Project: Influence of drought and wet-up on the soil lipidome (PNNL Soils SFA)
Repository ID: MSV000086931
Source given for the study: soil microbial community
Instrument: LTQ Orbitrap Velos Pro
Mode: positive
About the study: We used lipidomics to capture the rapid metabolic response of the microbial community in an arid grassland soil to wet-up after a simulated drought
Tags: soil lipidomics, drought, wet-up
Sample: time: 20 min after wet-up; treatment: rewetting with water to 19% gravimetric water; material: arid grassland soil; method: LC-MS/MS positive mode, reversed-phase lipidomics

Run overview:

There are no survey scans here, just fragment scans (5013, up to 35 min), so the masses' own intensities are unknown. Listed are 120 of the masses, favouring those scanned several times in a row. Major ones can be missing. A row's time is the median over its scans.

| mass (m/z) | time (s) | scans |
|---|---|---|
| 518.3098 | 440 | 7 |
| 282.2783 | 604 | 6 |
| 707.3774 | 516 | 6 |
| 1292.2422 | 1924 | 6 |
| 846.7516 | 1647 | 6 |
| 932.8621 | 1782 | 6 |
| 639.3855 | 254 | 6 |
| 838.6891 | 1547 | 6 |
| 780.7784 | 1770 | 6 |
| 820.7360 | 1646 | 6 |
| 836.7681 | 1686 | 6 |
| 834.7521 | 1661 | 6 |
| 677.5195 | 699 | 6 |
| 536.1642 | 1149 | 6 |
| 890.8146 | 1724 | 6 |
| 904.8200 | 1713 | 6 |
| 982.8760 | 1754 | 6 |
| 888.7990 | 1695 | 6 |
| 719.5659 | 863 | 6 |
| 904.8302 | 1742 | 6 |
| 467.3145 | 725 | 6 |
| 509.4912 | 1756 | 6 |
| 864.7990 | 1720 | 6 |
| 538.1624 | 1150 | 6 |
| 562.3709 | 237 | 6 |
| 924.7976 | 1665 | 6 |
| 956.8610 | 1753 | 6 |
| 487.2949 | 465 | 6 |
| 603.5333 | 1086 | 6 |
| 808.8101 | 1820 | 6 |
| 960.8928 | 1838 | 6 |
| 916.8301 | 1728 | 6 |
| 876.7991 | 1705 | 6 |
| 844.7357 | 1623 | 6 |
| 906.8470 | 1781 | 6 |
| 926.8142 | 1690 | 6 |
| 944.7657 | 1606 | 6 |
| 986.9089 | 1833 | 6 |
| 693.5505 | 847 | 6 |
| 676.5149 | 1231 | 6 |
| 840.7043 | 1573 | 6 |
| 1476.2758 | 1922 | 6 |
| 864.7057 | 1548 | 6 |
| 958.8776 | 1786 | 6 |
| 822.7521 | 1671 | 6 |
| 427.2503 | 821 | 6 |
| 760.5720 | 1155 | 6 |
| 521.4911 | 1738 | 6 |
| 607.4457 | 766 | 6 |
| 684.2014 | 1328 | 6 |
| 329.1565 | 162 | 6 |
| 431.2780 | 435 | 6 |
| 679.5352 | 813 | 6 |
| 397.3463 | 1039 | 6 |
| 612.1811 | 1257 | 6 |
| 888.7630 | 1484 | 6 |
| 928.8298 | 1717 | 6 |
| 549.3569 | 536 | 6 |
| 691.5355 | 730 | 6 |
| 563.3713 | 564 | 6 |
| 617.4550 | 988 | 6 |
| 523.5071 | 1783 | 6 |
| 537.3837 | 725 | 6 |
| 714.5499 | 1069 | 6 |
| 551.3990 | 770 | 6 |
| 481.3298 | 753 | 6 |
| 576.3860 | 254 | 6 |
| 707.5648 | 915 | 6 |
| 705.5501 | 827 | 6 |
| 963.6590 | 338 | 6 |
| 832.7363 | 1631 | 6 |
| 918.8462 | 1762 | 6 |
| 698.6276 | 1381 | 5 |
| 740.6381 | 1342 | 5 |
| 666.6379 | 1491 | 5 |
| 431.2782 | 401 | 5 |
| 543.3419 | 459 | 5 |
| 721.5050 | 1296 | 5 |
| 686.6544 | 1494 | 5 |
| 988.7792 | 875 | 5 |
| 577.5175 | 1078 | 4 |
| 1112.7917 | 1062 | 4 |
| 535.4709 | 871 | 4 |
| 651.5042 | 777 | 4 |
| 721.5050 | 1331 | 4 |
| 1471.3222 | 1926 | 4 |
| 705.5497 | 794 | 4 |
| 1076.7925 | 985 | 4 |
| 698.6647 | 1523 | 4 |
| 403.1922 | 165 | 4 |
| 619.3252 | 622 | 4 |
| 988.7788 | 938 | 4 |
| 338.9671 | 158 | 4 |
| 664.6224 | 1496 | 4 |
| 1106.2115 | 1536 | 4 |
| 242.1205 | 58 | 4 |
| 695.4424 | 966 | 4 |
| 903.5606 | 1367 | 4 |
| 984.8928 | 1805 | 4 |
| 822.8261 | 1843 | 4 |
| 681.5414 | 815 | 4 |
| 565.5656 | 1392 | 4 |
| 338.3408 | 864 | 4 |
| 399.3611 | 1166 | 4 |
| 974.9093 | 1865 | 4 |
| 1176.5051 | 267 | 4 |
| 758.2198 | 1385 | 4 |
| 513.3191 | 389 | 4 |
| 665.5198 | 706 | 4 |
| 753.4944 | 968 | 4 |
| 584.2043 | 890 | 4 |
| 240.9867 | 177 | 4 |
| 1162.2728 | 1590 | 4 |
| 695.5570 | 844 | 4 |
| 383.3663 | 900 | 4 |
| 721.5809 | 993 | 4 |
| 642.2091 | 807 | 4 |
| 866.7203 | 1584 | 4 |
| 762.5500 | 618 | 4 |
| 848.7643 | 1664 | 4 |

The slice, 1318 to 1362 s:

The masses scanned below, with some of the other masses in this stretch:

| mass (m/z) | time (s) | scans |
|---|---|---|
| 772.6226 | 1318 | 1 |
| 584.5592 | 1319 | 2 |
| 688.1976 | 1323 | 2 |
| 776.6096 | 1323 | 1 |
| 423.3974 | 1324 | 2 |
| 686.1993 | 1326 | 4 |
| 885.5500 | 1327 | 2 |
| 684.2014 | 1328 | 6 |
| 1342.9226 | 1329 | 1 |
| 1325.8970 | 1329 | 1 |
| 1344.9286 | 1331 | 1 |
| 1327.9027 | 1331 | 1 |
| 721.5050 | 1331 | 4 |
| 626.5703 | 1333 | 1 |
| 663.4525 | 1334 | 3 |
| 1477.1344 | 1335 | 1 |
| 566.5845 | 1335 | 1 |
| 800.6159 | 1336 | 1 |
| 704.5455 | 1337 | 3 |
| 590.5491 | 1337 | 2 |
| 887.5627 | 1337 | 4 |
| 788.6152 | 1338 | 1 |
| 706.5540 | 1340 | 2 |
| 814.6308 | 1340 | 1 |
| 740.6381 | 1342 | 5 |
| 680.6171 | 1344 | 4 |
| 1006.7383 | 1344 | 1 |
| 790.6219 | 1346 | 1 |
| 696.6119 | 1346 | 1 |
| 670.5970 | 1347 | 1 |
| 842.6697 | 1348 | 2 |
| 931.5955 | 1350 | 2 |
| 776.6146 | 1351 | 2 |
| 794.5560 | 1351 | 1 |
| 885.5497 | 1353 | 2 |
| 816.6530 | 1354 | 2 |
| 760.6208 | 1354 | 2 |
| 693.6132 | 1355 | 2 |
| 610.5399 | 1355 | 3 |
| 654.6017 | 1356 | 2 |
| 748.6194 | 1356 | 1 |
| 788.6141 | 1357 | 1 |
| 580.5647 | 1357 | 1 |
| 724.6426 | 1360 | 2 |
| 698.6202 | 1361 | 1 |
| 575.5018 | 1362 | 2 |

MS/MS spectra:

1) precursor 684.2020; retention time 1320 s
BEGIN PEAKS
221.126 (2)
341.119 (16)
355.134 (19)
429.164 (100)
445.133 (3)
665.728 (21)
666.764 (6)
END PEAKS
Likely siloxane background ion. This scan alone may not settle the call. Confidence 0.93.

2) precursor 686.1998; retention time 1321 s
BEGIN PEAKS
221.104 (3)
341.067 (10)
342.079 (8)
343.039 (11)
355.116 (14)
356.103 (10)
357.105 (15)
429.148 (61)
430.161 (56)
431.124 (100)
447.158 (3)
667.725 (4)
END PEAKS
Likely siloxane background ion. This scan alone may not settle the call. Confidence 0.93.

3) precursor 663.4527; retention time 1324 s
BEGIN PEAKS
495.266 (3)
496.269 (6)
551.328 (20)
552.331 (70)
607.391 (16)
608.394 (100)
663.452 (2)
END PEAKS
Likely formula C42H63O4P ([M+H]+, ion C42H64O4P+).

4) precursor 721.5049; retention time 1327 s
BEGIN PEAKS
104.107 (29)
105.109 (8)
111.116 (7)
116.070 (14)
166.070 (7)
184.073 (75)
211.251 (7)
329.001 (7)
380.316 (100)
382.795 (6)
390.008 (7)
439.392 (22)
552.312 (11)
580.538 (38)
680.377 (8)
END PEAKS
Low-mass fragments fit 116.070 C5H10NO2+, 111.116 C8H15+, 104.107 C5H14NO+.

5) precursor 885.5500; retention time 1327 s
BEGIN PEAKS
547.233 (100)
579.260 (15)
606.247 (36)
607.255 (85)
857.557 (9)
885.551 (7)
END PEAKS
Tentatively Pheophytin-b, C=Cc1c(C)c2cc3nc(c4c5[nH]c(cc6nc(cc1[nH]2)C(C=O)=C6CC)c(C)c5C(=O)C4C(=O)OC)C(CCC(=O)OCC=C(C)CCCC(C)CCCC(C)CCCC(C)C)C3C or a related isomer (C55H72N4O6, [M+H]+). Confidence 0.67. Likely class: Tetrapyrroles and derivatives.
Peaks:
- m/z 547.233 C33H31N4O4+
- m/z 579.260 C34H35N4O5+
- m/z 606.247 C35H34N4O6+•
- m/z 607.255 C35H35N4O6+
- m/z 857.557 C54H73N4O5+ (CO lost)
- m/z 885.551 C55H73N4O6+ (precursor)

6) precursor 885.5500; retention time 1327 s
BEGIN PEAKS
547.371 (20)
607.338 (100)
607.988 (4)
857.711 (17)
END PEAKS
Tentatively Pheophytin-b, C=Cc1c(C)c2cc3nc(c4c5[nH]c(cc6nc(cc1[nH]2)C(C=O)=C6CC)c(C)c5C(=O)C4C(=O)OC)C(CCC(=O)OCC=C(C)CCCC(C)CCCC(C)CCCC(C)C)C3C or a related isomer (C55H72N4O6, [M+H]+). Confidence 0.61. Likely class: Tetrapyrroles and derivatives. This scan alone may not settle the call.
Peaks:
- m/z 547.371 C31H51N2O6+
- m/z 607.338 C40H47O5+

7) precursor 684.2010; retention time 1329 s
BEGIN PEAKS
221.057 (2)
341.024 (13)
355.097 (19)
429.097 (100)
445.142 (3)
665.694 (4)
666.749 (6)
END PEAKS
Likely siloxane background ion. This scan alone may not settle the call. Confidence 0.93.

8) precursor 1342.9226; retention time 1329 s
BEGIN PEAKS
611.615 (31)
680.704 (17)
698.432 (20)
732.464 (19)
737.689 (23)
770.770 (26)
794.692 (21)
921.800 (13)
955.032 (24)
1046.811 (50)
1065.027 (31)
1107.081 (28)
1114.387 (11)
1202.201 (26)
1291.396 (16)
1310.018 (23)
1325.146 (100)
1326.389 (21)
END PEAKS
Best ion formula, uncertain: C84H130NO8P2+. Another ion of the same compound would help confirm this. Much of the strong signal is not assigned to this ion.

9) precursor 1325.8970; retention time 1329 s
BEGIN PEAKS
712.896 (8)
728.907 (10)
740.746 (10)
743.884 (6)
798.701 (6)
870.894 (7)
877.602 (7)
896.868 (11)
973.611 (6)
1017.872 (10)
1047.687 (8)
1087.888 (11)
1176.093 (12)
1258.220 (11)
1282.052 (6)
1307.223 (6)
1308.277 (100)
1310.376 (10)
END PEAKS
Best ion formula, uncertain: C84H127O8P2+. Another ion of the same compound would help confirm this. Much of the strong signal is not assigned to this ion.

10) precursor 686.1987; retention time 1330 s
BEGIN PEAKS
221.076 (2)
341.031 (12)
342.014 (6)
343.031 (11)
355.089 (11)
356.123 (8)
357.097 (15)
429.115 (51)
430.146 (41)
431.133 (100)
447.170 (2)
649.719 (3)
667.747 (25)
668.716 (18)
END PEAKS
Likely siloxane background ion. This scan alone may not settle the call. Confidence 0.93.

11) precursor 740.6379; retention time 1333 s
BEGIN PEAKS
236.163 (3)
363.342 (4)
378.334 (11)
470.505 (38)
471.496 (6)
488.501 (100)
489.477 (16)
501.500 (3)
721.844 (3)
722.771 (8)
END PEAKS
Ion formula C44H86NO7+; adduct and structure open. This scan alone may not settle the call.

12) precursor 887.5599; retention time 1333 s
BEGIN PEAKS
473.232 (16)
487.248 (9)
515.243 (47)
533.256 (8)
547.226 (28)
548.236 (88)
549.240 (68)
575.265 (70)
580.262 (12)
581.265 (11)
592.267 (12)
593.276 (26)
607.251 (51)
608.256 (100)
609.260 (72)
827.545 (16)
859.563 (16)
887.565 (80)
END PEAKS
Best ion formula, uncertain: C55H73N4O6+. The selected precursor is its M+2 isotope peak.

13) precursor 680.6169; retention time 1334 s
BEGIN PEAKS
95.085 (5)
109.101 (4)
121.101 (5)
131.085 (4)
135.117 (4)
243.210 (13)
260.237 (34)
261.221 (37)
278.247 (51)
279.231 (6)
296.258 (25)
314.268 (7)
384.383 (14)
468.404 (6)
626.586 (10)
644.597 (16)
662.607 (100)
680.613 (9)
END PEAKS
Likely formula C42H81NO5 ([M+H]+, ion C42H82NO5+). Confidence 0.93.
Peaks:
- m/z 95.085 C7H11+
- m/z 109.101 C8H13+
- m/z 121.101 C9H13+
- m/z 131.085 C10H11+
- m/z 135.117 C10H15+
- m/z 243.210 C18H27+
- m/z 260.237 C18H30N+
- m/z 261.221 C18H29O+
- m/z 278.247 C18H32NO+
- m/z 279.231 C18H31O2+
- m/z 296.258 C18H34NO2+
- m/z 314.268 C18H36NO3+
- m/z 384.383 C24H50NO2+
- m/z 468.404 C28H54NO4+
- m/z 626.586 C42H76NO2+ (3 H2O lost)
- m/z 644.597 C42H78NO3+ (2 H2O lost)
- m/z 662.607 C42H80NO4+ (H2O lost)
- m/z 680.613 C42H82NO5+ (precursor)

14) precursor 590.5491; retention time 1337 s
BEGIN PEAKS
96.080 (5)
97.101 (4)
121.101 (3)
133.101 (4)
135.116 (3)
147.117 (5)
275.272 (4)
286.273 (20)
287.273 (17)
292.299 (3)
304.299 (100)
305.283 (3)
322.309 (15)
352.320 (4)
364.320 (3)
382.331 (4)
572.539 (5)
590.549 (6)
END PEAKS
Ion formula C38H72NO3+; adduct and structure open. Confidence 0.98. Likely class: Sphingolipids.
Peaks:
- m/z 96.080 C6H10N+
- m/z 133.101 C10H13+
- m/z 147.117 C11H15+
- m/z 286.273 C17H36NO2+
- m/z 287.273 C21H35+
- m/z 304.299 C21H38N+
- m/z 322.309 C21H40NO+
- m/z 352.320 C22H42NO2+
- m/z 382.331 C23H44NO3+
- m/z 572.539 C38H70NO2+ (H2O lost)
- m/z 590.549 C38H72NO3+ (precursor)

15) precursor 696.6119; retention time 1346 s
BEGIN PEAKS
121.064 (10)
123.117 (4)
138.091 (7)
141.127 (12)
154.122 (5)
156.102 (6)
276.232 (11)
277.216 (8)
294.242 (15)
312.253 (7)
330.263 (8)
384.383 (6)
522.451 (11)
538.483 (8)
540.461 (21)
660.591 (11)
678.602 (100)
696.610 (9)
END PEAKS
Likely formula C42H81NO6 ([M+H]+, ion C42H82NO6+). Confidence 0.93.
Peaks:
- m/z 121.064 C8H9O+
- m/z 138.091 C8H12NO+
- m/z 141.127 C9H17O+
- m/z 154.122 C9H16NO+
- m/z 156.102 C8H14NO2+
- m/z 276.232 C18H30NO+
- m/z 277.216 C18H29O2+
- m/z 294.242 C18H32NO2+
- m/z 312.253 C18H34NO3+
- m/z 330.263 C18H36NO4+
- m/z 384.383 C24H50NO2+
- m/z 522.451 C32H60NO4+
- m/z 538.483 C33H64NO4+
- m/z 540.461 C32H62NO5+
- m/z 660.591 C42H78NO4+ (2 H2O lost)
- m/z 678.602 C42H80NO5+ (H2O lost)
- m/z 696.610 C42H82NO6+ (precursor)

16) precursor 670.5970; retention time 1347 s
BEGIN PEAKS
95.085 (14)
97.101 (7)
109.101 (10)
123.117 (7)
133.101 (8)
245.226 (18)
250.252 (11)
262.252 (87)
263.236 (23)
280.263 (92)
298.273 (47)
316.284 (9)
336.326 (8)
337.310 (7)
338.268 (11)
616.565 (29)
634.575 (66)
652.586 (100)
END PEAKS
Tentatively the lipid Cer 40:1;O5 (C40H79NO6, [M+H]+). Confidence 0.86.
Peaks:
- m/z 95.085 C7H11+
- m/z 97.101 C7H13+
- m/z 109.101 C8H13+
- m/z 123.117 C9H15+
- m/z 133.101 C10H13+
- m/z 245.226 C18H29+
- m/z 250.252 C17H32N+
- m/z 262.252 C18H32N+
- m/z 263.236 C18H31O+
- m/z 280.263 C18H34NO+
- m/z 298.273 C18H36NO2+
- m/z 316.284 C18H38NO3+
- m/z 336.326 C22H42NO+
- m/z 337.310 C22H41O2+
- m/z 338.268 C20H36NO3+
- m/z 616.565 C40H74NO3+ (3 H2O lost)
- m/z 634.575 C40H76NO4+ (2 H2O lost)
- m/z 652.586 C40H78NO5+ (H2O lost)

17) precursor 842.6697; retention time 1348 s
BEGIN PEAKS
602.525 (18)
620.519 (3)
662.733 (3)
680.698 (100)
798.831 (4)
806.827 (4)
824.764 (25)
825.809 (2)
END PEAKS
Best ion formula, uncertain: C48H92NO10+. This scan alone may not settle the call.

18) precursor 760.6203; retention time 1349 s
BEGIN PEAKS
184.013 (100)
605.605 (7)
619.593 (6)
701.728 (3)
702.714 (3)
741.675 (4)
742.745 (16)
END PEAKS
Best ion formula, uncertain: C43H87NO7P+. Confidence 0.82. Likely class: Glycerophospholipids. This scan alone may not settle the call.

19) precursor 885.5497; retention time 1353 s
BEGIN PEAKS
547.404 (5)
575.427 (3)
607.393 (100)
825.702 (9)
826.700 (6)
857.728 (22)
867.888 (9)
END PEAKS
Tentatively Pheophytin-b, C=Cc1c(C)c2cc3nc(c4c5[nH]c(cc6nc(cc1[nH]2)C(C=O)=C6CC)c(C)c5C(=O)C4C(=O)OC)C(CCC(=O)OCC=C(C)CCCC(C)CCCC(C)CCCC(C)C)C3C or a related isomer (C55H72N4O6, [M+H]+). Confidence 0.61. Likely class: Tetrapyrroles and derivatives. This scan alone may not settle the call.
Peaks:
- m/z 547.404 C39H51N2+
- m/z 607.393 C45H51O+

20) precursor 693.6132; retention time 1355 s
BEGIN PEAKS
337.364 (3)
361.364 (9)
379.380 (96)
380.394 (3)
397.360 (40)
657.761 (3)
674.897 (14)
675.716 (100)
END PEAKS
Ion formula C42H81N2O5+; adduct and structure open. This scan alone may not settle the call.

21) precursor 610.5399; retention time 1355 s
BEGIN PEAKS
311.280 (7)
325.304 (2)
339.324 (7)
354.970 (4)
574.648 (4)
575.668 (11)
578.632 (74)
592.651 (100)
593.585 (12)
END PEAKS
Likely inorganic or metal-containing ion. Confidence 0.65.

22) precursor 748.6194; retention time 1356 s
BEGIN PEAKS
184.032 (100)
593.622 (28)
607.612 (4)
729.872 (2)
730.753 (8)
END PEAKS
Best ion formula, uncertain: C42H87NO7P+. This scan alone may not settle the call.

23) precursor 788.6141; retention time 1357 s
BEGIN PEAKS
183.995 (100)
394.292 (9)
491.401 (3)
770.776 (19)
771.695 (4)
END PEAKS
Best ion formula, uncertain: C44H87NO8P+.

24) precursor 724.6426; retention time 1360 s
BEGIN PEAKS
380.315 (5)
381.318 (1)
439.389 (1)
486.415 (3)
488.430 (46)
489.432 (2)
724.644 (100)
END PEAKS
Level 4: C44H86NO6+.
Peaks:
- m/z 380.315 C23H42NO3+
- m/z 486.415 C28H56NO5+
- m/z 488.430 C28H58NO5+
- m/z 724.644 C44H86NO6+ (precursor)

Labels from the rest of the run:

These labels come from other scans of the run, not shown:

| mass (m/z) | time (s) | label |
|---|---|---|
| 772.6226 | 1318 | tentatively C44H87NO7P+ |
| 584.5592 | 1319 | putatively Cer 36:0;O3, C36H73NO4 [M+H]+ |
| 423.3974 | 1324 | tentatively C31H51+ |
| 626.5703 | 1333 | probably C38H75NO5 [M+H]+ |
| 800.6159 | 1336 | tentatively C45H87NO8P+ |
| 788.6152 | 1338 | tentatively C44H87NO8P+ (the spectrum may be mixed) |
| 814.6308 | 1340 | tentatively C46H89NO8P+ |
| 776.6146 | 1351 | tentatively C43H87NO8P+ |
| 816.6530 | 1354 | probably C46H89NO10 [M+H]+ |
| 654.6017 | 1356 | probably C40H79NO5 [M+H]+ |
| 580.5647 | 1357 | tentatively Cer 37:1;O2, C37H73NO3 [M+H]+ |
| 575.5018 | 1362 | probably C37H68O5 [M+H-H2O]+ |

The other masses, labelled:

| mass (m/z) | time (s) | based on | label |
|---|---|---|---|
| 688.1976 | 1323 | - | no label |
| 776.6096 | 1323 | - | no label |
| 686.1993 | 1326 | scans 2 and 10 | probably a siloxane background ion |
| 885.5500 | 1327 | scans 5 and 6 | tentatively Pheophytin-b or an isomer, C55H72N4O6 [M+H]+ |
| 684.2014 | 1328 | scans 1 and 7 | probably a siloxane background ion |
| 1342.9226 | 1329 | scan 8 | tentatively C84H130NO8P2+ (the spectrum may be mixed) |
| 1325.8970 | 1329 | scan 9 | tentatively C84H127O8P2+ (the spectrum may be mixed) |
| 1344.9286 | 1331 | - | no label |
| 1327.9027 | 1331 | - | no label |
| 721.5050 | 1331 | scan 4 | no label |
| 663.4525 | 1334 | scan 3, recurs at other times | probably C42H63O4P [M+H]+ (perhaps background, or a peak's tail) |
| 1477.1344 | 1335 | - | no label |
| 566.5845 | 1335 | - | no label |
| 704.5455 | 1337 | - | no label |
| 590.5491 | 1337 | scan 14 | C38H72NO3+ |
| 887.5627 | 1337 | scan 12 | perhaps an isotope peak of C55H73N4O6+ |
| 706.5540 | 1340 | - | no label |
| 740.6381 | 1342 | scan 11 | probably C44H86NO7+ |
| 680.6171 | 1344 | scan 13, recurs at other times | probably C42H81NO5 [M+H]+ (perhaps background, or a peak's tail) |
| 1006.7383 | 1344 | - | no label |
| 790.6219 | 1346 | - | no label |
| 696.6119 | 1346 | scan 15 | probably C42H81NO6 [M+H]+ |
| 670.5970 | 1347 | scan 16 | tentatively Cer 40:1;O5, C40H79NO6 [M+H]+ |
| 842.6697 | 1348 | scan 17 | tentatively C48H92NO10+ |
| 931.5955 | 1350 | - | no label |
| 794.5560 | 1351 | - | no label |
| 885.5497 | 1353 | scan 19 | tentatively Pheophytin-b or an isomer, C55H72N4O6 [M+H]+ |
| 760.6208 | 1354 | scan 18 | tentatively C43H87NO7P+ |
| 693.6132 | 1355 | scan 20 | probably C42H81N2O5+ |
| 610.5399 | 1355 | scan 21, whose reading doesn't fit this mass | no label |
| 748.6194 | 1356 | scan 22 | tentatively C42H87NO7P+ |
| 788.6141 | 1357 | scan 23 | tentatively C44H87NO8P+ |
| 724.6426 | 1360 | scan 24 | C44H86NO6+ |
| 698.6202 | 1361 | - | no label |